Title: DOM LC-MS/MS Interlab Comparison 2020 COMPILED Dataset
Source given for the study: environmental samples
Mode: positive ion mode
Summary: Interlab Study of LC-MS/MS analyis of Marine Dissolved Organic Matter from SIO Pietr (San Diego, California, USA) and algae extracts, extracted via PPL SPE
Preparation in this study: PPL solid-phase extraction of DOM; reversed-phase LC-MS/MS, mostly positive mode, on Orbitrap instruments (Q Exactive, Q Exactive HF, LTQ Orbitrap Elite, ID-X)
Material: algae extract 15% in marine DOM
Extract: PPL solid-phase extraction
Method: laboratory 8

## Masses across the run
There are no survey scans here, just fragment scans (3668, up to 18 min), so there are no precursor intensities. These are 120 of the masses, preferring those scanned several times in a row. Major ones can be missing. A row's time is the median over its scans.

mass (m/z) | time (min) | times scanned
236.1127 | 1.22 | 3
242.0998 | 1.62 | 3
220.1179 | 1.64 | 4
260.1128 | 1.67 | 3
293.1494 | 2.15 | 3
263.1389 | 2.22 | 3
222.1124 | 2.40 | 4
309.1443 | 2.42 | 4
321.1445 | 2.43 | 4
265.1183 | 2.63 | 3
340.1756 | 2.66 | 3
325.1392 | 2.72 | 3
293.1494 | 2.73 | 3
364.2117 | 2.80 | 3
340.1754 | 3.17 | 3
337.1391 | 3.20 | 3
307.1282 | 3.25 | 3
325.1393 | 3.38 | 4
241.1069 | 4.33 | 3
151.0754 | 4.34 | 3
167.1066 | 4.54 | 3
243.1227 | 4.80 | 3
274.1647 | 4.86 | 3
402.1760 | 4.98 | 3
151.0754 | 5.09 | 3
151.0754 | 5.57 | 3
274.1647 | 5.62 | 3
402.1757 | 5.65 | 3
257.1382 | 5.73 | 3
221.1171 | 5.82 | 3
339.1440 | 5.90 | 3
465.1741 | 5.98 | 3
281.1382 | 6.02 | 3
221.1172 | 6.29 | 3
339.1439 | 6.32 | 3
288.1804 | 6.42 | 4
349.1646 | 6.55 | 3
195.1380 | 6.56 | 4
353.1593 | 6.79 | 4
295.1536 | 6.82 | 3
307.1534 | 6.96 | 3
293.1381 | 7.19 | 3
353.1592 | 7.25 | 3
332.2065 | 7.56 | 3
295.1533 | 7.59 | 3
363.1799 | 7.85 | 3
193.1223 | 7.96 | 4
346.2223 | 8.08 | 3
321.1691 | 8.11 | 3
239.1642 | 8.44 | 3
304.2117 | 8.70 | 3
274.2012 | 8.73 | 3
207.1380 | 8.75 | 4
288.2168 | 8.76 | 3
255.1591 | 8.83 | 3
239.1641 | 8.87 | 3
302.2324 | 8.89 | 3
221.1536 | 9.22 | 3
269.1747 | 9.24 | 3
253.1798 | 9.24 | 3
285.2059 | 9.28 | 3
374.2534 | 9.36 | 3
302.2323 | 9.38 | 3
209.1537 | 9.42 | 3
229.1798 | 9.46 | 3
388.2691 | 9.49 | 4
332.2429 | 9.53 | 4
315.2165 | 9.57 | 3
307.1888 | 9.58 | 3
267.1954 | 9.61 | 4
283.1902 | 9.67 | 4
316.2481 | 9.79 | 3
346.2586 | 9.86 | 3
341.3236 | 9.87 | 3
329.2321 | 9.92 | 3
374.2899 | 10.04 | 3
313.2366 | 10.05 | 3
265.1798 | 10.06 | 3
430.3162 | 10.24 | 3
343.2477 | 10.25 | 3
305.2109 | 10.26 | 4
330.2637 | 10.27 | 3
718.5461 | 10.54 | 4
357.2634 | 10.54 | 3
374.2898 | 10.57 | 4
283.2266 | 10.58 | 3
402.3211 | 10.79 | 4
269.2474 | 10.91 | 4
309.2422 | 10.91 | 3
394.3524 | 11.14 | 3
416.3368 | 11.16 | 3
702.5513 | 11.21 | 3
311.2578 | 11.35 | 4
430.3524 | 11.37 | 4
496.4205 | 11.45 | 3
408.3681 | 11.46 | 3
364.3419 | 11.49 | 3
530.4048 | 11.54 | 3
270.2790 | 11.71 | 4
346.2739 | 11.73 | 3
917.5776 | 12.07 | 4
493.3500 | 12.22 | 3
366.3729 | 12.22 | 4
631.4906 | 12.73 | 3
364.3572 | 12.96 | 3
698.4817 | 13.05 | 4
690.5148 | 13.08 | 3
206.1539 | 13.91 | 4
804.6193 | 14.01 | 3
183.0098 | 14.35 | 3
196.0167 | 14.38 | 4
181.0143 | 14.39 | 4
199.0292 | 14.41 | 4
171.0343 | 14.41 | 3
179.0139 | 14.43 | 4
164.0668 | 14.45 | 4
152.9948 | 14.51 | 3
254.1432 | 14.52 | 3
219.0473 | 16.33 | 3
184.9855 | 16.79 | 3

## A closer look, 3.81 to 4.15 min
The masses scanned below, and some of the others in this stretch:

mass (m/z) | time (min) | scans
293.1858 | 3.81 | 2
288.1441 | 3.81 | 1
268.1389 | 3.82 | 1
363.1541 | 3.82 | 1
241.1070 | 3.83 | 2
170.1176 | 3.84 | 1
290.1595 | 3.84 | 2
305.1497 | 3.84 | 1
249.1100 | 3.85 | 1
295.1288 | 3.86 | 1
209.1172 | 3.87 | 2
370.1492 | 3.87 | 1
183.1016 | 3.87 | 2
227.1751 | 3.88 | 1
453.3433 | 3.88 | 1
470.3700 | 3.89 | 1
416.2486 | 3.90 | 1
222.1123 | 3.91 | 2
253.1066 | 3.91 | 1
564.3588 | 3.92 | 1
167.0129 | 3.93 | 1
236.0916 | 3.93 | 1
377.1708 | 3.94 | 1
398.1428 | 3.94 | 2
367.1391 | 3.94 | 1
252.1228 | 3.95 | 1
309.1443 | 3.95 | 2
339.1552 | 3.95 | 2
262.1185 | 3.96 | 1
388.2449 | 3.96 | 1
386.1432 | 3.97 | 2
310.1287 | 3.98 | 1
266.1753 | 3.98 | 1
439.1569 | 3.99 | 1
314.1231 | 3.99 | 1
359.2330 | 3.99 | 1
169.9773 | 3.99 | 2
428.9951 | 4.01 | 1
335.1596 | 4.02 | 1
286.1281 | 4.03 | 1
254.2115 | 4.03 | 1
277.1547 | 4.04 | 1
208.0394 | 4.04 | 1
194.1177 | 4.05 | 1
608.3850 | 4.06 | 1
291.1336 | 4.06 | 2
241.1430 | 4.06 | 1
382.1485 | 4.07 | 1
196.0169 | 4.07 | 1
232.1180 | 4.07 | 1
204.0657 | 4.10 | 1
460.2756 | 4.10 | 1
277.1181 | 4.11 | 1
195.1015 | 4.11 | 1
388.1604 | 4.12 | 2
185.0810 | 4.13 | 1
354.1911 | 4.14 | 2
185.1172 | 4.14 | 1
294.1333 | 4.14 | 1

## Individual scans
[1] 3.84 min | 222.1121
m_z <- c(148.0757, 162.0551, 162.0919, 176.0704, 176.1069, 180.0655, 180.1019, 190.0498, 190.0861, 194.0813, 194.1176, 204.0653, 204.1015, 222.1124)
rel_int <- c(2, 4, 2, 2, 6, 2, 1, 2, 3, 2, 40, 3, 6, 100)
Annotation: Ion C12H16NO3+, likely [M+H]+ of C12H15NO3; structure open. Confidence 0.74.
Peaks:
  m/z 148.0757 C9H10NO+ (loss of C3H6O2)
  m/z 162.0551 C9H8NO2+ (loss of C3H8O)
  m/z 162.0919 C10H12NO+ (loss of C2H4O2)
  m/z 176.0704 C10H10NO2+ (loss of C2H6O)
  m/z 176.1069 C11H14NO+ (loss of CH2O2)
  m/z 180.0655 C9H10NO3+ (loss of C3H6)
  m/z 190.0861 C11H12NO2+ (loss of CH4O)
  m/z 194.0813 C10H12NO3+ (loss of C2H4)
  m/z 194.1176 C11H16NO2+ (loss of CO)
  m/z 204.1015 C12H14NO2+ (loss of H2O)
  m/z 222.1124 C12H16NO3+ precursor

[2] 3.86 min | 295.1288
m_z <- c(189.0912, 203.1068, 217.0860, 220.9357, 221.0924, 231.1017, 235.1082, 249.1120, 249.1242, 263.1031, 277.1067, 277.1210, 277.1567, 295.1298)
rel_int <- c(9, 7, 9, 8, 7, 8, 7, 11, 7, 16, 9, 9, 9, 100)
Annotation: Ion C14H19N2O5+, likely [M+H]+ of C14H18N2O5; structure open. Confidence 0.85.
Peaks:
  m/z 189.0912 C12H13O2+ (loss of C2H6N2O3)
  m/z 203.1068 C13H15O2+ (loss of CH4N2O3)
  m/z 217.0860 C13H13O3+ (loss of CH6N2O2)
  m/z 221.0924 C11H13N2O3+ (loss of C3H6O2)
  m/z 235.1082 C12H15N2O3+ (loss of C2H4O2)
  m/z 249.1242 C13H17N2O3+ (loss of CH2O2)
  m/z 263.1031 C13H15N2O4+ (loss of CH4O)
  m/z 295.1298 C14H19N2O5+ precursor

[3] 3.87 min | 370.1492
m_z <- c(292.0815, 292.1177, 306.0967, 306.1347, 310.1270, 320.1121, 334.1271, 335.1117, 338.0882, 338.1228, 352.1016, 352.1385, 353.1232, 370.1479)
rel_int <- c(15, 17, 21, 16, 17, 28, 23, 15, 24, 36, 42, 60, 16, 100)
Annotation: Precursor loses NH3 to 353.1232, H2O to 352.1385, CH4O to 338.1228, CH2O2 + H2O to 306.1347. Formula: undetermined. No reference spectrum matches.

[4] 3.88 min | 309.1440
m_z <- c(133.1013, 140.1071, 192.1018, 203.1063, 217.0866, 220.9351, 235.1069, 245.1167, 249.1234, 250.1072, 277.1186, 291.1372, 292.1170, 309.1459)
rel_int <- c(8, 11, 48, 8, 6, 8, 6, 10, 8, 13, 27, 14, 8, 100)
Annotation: The ion is C15H21N2O5+. A better scan would help confirm this. Confidence 0.95.
Peaks:
  m/z 133.1013 C10H13+ (loss of C5H8N2O5)
  m/z 140.1071 C8H14NO+ (loss of C7H7NO4)
  m/z 192.1018 C11H14NO2+ (loss of C4H7NO3)
  m/z 203.1063 C13H15O2+ (loss of C2H6N2O3)
  m/z 217.0866 C13H13O3+ (loss of C2H8N2O2)
  m/z 249.1234 C13H17N2O3+ (loss of C2H4O2)
  m/z 250.1072 C13H16NO4+ (loss of C2H5NO)
  m/z 277.1186 C14H17N2O4+ (loss of CH4O)
  m/z 309.1459 C15H21N2O5+ precursor

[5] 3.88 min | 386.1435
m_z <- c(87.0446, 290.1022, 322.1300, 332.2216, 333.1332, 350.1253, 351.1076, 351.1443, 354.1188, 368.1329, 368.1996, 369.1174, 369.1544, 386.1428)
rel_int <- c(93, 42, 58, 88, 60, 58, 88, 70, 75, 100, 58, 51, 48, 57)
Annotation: Ion formula probably C17H24NO9+. A better scan would help confirm this. Confidence 0.56.
Peaks:
  m/z 87.0446 C4H7O2+
  m/z 290.1022 C15H16NO5+
  m/z 322.1300 C16H20NO6+ (loss of CH2O2 + H2O)
  m/z 350.1253 C17H20NO7+ (loss of 2 H2O)
  m/z 351.1076 C17H19O8+ (loss of H2O + NH3)
  m/z 354.1188 C16H20NO8+ (loss of CH4O)
  m/z 386.1428 C17H24NO9+ precursor

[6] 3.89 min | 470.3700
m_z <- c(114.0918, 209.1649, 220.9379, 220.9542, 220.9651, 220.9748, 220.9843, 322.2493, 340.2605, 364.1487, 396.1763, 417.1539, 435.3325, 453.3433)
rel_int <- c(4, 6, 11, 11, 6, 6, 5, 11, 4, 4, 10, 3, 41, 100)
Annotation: [M+NH4]+ of C24H44N4O4; best candidate, uncertain: O=C1CCCCCNC(=O)CCCCCNC(=O)CCCCCNC(=O)CCCCCN1. Confidence 0.58.
Peaks:
  m/z 114.0918 C6H12NO+
  m/z 209.1649 C12H21N2O+
  m/z 322.2493 C18H32N3O2+ (loss of C6H16N2O2)
  m/z 453.3433 C24H45N4O4+ (loss of NH3)
Chance of each structure for C24H44N4O4 [M+NH4]+:
  O=C1CCCCCNC(=O)CCCCCNC(=O)CCCCCNC(=O)CCCCCN1 0.58
  not listed 0.42

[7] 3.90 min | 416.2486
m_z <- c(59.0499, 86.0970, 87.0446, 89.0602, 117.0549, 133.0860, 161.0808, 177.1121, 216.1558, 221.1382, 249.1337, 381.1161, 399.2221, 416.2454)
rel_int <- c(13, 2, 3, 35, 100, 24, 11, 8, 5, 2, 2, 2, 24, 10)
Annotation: Tentatively COC(=O)COCCOCCOCCOCCOCCOCCOCCO or a related isomer (C17H34O10, [M+NH4]+). Confidence 0.52. Class: Carboxylic acids and derivatives.
Peaks:
  m/z 59.0499 C3H7O+
  m/z 89.0602 C4H9O2+
  m/z 117.0549 C5H9O3+
  m/z 133.0860 C6H13O3+
  m/z 161.0808 C7H13O4+
  m/z 177.1121 C8H17O4+
  m/z 399.2221 C17H35O10+ (loss of NH3)
  m/z 416.2454 C17H38NO10+ precursor
Chance of each structure for C17H34O10 [M+NH4]+:
  COC(=O)COCCOCCOCCOCCOCCOCCOCCO 0.38
  not listed 0.62

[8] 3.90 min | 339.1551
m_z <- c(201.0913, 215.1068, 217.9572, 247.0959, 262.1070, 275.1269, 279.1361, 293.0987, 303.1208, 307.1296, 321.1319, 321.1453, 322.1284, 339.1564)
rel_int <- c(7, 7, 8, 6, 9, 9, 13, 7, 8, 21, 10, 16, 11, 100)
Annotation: Ion formula probably C16H23N2O6+. Confidence 0.87.
Peaks:
  m/z 201.0913 C13H13O2+ (loss of C3H10N2O4)
  m/z 215.1068 C14H15O2+ (loss of C2H8N2O4)
  m/z 262.1070 C14H16NO4+ (loss of C2H7NO2)
  m/z 307.1296 C15H19N2O5+ (loss of CH4O)
  m/z 321.1453 C16H21N2O5+ (loss of H2O)
  m/z 322.1284 C16H20NO6+ (loss of NH3)
  m/z 339.1564 C16H23N2O6+ precursor

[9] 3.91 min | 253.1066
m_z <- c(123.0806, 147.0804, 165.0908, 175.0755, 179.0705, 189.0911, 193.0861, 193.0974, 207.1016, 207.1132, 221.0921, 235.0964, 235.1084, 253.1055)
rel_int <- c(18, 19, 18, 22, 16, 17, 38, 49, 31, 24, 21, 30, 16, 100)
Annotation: Precursor loses H2O to 235.0964, CH2O2 to 207.1016, C2H4O2 to 193.0861, CH2O2 + H2O to 189.0911. Low-mass fragments fit 147.0804 C10H11O+, 123.0806 C8H11O+. Formula: undetermined. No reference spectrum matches.

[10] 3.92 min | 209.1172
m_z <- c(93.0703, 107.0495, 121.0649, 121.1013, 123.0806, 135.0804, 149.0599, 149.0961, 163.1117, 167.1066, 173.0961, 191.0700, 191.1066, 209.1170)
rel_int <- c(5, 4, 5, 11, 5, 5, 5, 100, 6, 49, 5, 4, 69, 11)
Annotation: The ion is C12H17O3+. Confidence 1.00.
Peaks:
  m/z 93.0703 C7H9+ (loss of C5H8O3)
  m/z 121.0649 C8H9O+ (loss of C4H8O2)
  m/z 121.1013 C9H13+ (loss of C3H4O3)
  m/z 123.0806 C8H11O+ (loss of C4H6O2)
  m/z 135.0804 C9H11O+ (loss of C3H6O2)
  m/z 149.0599 C9H9O2+ (loss of C3H8O)
  m/z 149.0961 C10H13O+ (loss of C2H4O2)
  m/z 163.1117 C11H15O+ (loss of CH2O2)
  m/z 167.1066 C10H15O2+ (loss of C2H2O)
  m/z 173.0961 C12H13O+ (loss of 2 H2O)
  m/z 191.1066 C12H15O2+ (loss of H2O)
  m/z 209.1170 C12H17O3+ precursor

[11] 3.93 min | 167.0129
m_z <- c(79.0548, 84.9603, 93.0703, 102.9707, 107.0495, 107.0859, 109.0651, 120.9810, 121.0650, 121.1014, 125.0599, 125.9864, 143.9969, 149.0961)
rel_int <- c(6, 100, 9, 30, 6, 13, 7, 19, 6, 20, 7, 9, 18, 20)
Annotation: Reads as inorganic or metal-containing ion. A better scan would help confirm this. Confidence 0.78.

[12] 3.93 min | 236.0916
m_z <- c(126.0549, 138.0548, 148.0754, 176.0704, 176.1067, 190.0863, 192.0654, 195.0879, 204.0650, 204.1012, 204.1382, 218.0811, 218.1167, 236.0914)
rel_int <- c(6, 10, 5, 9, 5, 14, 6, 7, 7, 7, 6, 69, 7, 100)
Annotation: The ion is C12H14NO4+. Confidence 1.00.
Peaks:
  m/z 126.0549 C6H8NO2+ (loss of C6H6O2)
  m/z 138.0548 C7H8NO2+ (loss of C5H6O2)
  m/z 148.0754 C9H10NO+ (loss of C3H4O3)
  m/z 176.0704 C10H10NO2+ (loss of C2H4O2)
  m/z 190.0863 C11H12NO2+ (loss of CH2O2)
  m/z 192.0654 C10H10NO3+ (loss of C2H4O)
  m/z 218.0811 C12H12NO3+ (loss of H2O)
  m/z 236.0914 C12H14NO4+ precursor

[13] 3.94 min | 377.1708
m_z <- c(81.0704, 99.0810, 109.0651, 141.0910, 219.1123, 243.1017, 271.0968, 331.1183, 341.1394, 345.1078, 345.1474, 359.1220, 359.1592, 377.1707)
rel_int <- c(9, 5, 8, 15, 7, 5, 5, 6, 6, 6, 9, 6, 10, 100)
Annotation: Low-mass fragments fit 141.0910 C8H13O2+, 109.0651 C7H9O+, 99.0810 C6H11O+, 81.0704 C6H9+. Formula: undetermined. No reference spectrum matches.

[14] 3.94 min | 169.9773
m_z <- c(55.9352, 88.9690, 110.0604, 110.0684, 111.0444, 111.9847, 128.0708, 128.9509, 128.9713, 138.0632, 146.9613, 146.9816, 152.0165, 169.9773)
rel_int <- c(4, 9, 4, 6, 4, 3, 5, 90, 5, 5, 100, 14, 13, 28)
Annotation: Reads as inorganic or metal-containing ion. Confidence 0.80.

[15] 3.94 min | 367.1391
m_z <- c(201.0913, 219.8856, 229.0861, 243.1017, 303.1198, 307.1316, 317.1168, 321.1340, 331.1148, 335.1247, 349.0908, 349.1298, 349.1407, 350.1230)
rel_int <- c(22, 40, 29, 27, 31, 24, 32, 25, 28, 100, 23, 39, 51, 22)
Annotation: Ion C18H23O8+, likely [M+H]+ of C18H22O8; structure open. A better scan would help confirm this. Confidence 0.87.
Peaks:
  m/z 201.0913 C13H13O2+ (loss of C5H10O6)
  m/z 229.0861 C14H13O3+ (loss of C4H10O5)
  m/z 243.1017 C15H15O3+ (loss of C3H8O5)
  m/z 321.1340 C17H21O6+ (loss of CH2O2)
  m/z 349.1298 C18H21O7+ (loss of H2O)

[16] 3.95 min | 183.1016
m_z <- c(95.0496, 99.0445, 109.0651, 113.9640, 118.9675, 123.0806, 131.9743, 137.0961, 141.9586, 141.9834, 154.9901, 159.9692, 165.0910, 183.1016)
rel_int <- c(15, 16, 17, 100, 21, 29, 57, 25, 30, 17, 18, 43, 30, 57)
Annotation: Ion C10H15O3+, likely [M+H]+ of C10H14O3; structure open. Much of the strong signal is not assigned to this ion.

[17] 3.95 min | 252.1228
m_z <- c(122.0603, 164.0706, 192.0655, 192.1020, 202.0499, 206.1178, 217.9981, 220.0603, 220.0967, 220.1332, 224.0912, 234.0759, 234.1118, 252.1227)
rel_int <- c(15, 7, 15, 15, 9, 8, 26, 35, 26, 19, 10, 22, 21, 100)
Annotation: Ion C13H18NO4+, likely [M+H]+ of C13H17NO4; structure open.

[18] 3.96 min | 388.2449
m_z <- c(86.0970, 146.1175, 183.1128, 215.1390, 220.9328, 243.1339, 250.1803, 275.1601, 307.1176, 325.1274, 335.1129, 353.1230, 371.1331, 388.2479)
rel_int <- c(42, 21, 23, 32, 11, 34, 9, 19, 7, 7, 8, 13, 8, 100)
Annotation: Low-mass fragments fit 146.1175 C7H16NO2+, 86.0970 C5H12N+. Possible markers: 86.0970 (leucine or isoleucine immonium). Formula: undetermined. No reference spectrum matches.

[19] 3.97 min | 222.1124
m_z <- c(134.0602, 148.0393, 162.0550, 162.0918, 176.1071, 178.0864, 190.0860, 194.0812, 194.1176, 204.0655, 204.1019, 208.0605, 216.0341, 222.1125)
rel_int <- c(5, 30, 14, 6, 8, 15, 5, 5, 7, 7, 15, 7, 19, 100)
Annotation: Ion C12H16NO3+, likely [M+H]+ of C12H15NO3; structure open. Confidence 0.85.
Peaks:
  m/z 134.0602 C8H8NO+ (loss of C4H8O2)
  m/z 148.0393 C8H6NO2+ (loss of C4H10O)
  m/z 162.0550 C9H8NO2+ (loss of C3H8O)
  m/z 162.0918 C10H12NO+ (loss of C2H4O2)
  m/z 176.1071 C11H14NO+ (loss of CH2O2)
  m/z 178.0864 C10H12NO2+ (loss of C2H4O)
  m/z 190.0860 C11H12NO2+ (loss of CH4O)
  m/z 194.0812 C10H12NO3+ (loss of C2H4)
  m/z 194.1176 C11H16NO2+ (loss of CO)
  m/z 204.1019 C12H14NO2+ (loss of H2O)
  m/z 222.1125 C12H16NO3+ precursor

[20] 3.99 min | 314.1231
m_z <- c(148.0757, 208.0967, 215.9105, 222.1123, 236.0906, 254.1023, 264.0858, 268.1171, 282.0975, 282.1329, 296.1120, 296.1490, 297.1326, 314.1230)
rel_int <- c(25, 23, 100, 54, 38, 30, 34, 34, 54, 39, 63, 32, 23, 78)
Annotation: Ion C14H20NO7+, likely [M+H]+ of C14H19NO7; structure open.

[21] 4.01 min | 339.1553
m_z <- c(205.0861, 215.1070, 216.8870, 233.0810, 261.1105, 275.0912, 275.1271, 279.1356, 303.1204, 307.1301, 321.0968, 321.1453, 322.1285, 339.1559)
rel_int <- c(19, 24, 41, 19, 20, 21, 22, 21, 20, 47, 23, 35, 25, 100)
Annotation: Tentatively COC(=O)C(N)CCC(=O)NC(Cc1ccc(O)cc1)C(=O)OC or a related isomer (C16H22N2O6, [M+H]+). Confidence 0.51. Class: Carboxylic acids and derivatives. A better scan would help confirm this.
Peaks:
  m/z 205.0861 C12H13O3+ (loss of C4H10N2O3)
  m/z 215.1070 C14H15O2+ (loss of C2H8N2O4)
  m/z 233.0810 C13H13O4+ (loss of C3H10N2O2)
  m/z 275.0912 C15H15O5+
  m/z 307.1301 C15H19N2O5+ (loss of CH4O)
  m/z 321.1453 C16H21N2O5+ (loss of H2O)
  m/z 322.1285 C16H20NO6+ (loss of NH3)
  m/z 339.1559 C16H23N2O6+ precursor
Chance of each structure for C16H22N2O6 [M+H]+:
  COC(=O)C(N)CCC(=O)NC(Cc1ccc(O)cc1)C(=O)OC 0.22
  not listed 0.78

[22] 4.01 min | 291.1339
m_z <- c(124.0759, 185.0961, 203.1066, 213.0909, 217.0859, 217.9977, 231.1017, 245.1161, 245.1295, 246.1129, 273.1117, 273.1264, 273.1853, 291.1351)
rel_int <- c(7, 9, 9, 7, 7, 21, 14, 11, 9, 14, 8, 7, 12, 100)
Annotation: The ion is C15H19N2O4+. Confidence 1.00.
Peaks:
  m/z 124.0759 C7H10NO+ (loss of C8H9NO3)
  m/z 185.0961 C13H13O+ (loss of C2H6N2O3)
  m/z 203.1066 C13H15O2+ (loss of C2H4N2O2)
  m/z 213.0909 C14H13O2+ (loss of CH6N2O2)
  m/z 217.0859 C13H13O3+ (loss of C2H6N2O)
  m/z 231.1017 C14H15O3+ (loss of CH4N2O)
  m/z 245.1295 C14H17N2O2+ (loss of CH2O2)
  m/z 246.1129 C14H16NO3+ (loss of CH3NO)
  m/z 291.1351 C15H19N2O4+ precursor

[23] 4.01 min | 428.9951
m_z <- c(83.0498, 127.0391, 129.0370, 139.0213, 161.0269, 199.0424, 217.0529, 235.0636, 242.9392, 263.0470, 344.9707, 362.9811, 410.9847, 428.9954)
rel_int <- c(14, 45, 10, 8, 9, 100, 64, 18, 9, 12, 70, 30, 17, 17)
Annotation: Precursor loses H2O to 410.9847. Low-mass fragments fit 127.0391 C6H7O3+, 83.0498 C5H7O+. Formula: undetermined. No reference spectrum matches.

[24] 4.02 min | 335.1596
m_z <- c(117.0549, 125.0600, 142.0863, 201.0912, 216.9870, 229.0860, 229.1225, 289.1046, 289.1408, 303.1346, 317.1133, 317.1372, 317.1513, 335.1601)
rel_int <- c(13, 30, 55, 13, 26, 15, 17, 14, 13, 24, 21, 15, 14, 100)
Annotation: Probably not a sample metabolite as such: calcium adduct ion, CaC11H30NO6Na+. Confidence 0.66.

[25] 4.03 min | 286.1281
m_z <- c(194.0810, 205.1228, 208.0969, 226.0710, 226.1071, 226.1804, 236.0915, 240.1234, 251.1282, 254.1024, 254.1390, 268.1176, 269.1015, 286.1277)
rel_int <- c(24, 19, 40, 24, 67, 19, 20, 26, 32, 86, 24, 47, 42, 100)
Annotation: The ion is C13H20NO6+. Confidence 0.99.
Peaks:
  m/z 194.0810 C10H12NO3+ (loss of C3H8O3)
  m/z 208.0969 C11H14NO3+ (loss of C2H6O3)
  m/z 226.0710 C10H12NO5+ (loss of C3H8O)
  m/z 226.1071 C11H16NO4+ (loss of C2H4O2)
  m/z 236.0915 C12H14NO4+
  m/z 240.1234 C12H18NO4+ (loss of CH2O2)
  m/z 254.1024 C12H16NO5+ (loss of CH4O)
  m/z 268.1176 C13H18NO5+ (loss of H2O)
  m/z 286.1277 C13H20NO6+ precursor

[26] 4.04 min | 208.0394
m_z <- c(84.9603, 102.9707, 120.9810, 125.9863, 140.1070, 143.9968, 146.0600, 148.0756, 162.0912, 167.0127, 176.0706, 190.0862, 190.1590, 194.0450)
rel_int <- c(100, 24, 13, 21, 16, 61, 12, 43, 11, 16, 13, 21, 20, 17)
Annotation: Probably not a sample metabolite as such: calcium adduct ion, CaC7H10N3O2+. Confidence 0.54.

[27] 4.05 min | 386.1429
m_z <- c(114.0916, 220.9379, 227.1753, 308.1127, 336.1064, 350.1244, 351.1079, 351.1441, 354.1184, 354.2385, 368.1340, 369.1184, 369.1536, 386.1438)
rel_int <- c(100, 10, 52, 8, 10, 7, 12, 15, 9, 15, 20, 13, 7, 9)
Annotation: Ion formula probably C17H29BrN3O2+. Confidence 0.53.
Peaks:
  m/z 114.0916 C6H12NO+
  m/z 227.1753 C12H23N2O2+ (loss of C5H6BrN)
  m/z 350.1244 C17H25BrN3+ (loss of 2 H2O)
  m/z 351.1079 C17H24BrN2O+ (loss of H2O + NH3)
  m/z 354.1184 C16H25BrN3O+ (loss of CH4O)
  m/z 368.1340 C17H27BrN3O+ (loss of H2O)
  m/z 369.1184 C17H26BrN2O2+ (loss of NH3)
  m/z 386.1438 C17H29BrN3O2+ precursor

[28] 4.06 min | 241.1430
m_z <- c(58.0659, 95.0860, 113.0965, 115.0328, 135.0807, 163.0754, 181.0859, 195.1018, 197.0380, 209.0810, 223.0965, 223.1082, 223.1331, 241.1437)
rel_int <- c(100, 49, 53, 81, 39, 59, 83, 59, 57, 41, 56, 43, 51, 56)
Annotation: Ion formula probably C13H21O4+. Confidence 0.56.
Peaks:
  m/z 95.0860 C7H11+ (loss of C6H10O4)
  m/z 113.0965 C7H13O+ (loss of C6H8O3)
  m/z 135.0807 C9H11O+ (loss of C4H10O3)
  m/z 163.0754 C10H11O2+
  m/z 181.0859 C10H13O3+ (loss of C3H8O)
  m/z 195.1018 C11H15O3+ (loss of C2H6O)
  m/z 223.1331 C13H19O3+ (loss of H2O)
  m/z 241.1437 C13H21O4+ precursor

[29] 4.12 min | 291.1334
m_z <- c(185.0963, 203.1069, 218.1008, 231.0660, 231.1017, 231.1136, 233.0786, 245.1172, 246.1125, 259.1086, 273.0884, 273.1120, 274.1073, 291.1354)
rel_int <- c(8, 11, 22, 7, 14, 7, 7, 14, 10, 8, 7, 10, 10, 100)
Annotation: Ion C15H19N2O4+, likely [M+H]+ of C15H18N2O4; structure open. Confidence 0.84.
Peaks:
  m/z 185.0963 C13H13O+ (loss of C2H6N2O3)
  m/z 203.1069 C13H15O2+ (loss of C2H4N2O2)
  m/z 231.0660 C13H11O4+ (loss of C2H8N2)
  m/z 231.1017 C14H15O3+ (loss of CH4N2O)
  m/z 231.1136 C13H15N2O2+ (loss of C2H4O2)
  m/z 246.1125 C14H16NO3+ (loss of CH3NO)
  m/z 259.1086 C14H15N2O3+ (loss of CH4O)
  m/z 274.1073 C15H16NO4+ (loss of NH3)
  m/z 291.1354 C15H19N2O4+ precursor

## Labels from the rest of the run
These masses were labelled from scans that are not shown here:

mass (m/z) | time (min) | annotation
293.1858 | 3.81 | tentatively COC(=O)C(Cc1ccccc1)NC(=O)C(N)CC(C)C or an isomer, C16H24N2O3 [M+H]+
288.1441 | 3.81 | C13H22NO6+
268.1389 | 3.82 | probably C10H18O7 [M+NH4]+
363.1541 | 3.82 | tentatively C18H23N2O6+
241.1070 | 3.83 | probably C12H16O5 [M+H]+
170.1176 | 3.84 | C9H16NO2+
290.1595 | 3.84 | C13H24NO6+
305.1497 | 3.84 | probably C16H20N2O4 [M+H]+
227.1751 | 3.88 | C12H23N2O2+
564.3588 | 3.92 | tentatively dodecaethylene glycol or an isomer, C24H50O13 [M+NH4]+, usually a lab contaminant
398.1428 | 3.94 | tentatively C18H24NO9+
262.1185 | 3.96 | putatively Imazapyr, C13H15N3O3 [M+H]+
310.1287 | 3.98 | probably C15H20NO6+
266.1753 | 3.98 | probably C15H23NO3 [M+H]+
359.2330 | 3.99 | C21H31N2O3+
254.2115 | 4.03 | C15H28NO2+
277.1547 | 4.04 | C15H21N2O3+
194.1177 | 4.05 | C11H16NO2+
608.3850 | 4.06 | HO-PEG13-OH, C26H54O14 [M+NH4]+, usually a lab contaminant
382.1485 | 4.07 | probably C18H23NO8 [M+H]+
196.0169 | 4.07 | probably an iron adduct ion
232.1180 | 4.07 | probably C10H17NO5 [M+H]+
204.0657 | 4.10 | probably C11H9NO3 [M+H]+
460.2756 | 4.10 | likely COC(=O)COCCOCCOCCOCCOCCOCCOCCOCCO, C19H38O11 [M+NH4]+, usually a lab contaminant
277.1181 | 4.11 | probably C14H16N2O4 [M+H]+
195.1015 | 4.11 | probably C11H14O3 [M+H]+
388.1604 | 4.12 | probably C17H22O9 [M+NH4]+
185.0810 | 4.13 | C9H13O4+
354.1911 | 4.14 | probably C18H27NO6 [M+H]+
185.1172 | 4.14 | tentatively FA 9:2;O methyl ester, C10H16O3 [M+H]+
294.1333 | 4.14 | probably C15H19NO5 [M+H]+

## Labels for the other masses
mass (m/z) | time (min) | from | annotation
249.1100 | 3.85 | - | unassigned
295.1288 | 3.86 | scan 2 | probably C14H18N2O5 [M+H]+
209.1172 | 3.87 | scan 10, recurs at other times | C12H17O3+ (perhaps background, or a peak's tail)
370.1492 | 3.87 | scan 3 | unassigned
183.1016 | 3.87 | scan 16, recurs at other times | probably C10H14O3 [M+H]+ (the spectrum may be mixed) (perhaps background, or a peak's tail)
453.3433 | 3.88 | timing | probably [M+H]+ of the molecule that gives 470.3700 (tentatively O=C1CCCCCNC(=O)CCCCCNC(=O)CCCCCNC(=O)CCCCCN1), usually a lab contaminant
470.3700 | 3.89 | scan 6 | tentatively O=C1CCCCCNC(=O)CCCCCNC(=O)CCCCCNC(=O)CCCCCN1, C24H44N4O4 [M+NH4]+, usually a lab contaminant
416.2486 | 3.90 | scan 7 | tentatively COC(=O)COCCOCCOCCOCCOCCOCCOCCO or an isomer, C17H34O10 [M+NH4]+, usually a lab contaminant
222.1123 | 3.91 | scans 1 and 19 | probably C12H15NO3 [M+H]+
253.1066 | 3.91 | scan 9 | unassigned
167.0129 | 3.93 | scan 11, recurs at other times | probably an inorganic or metal-containing ion (perhaps background, or a peak's tail)
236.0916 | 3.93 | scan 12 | C12H14NO4+
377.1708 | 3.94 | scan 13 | unassigned
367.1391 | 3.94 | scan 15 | probably C18H22O8 [M+H]+
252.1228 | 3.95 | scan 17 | probably C13H17NO4 [M+H]+
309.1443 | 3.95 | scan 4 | probably C15H21N2O5+
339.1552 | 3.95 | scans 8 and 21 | tentatively COC(=O)C(N)CCC(=O)NC(Cc1ccc(O)cc1)C(=O)OC or an isomer, C16H22N2O6 [M+H]+
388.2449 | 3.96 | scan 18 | unassigned
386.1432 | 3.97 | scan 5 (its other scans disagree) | tentatively C17H24NO9+
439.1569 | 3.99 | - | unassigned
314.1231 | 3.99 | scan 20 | probably C14H19NO7 [M+H]+
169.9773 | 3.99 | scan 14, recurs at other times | probably an inorganic or metal-containing ion (perhaps background, or a peak's tail)
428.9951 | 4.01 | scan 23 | unassigned
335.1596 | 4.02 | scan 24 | probably a calcium adduct ion
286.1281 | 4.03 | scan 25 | C13H20NO6+
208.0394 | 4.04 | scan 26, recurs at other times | probably a calcium adduct ion (perhaps background, or a peak's tail)
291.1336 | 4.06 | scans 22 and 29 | probably C15H18N2O4 [M+H]+
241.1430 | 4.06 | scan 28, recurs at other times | tentatively C13H21O4+ (perhaps background, or a peak's tail)

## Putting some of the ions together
- At 3.89 min, 2 masses probably come from one molecule, tentatively O=C1CCCCCNC(=O)CCCCCNC(=O)CCCCCNC(=O)CCCCCN1 (C24H44N4O4), usually a lab contaminant: 470.3700 [M+NH4]+ and 453.3433 [M+H]+.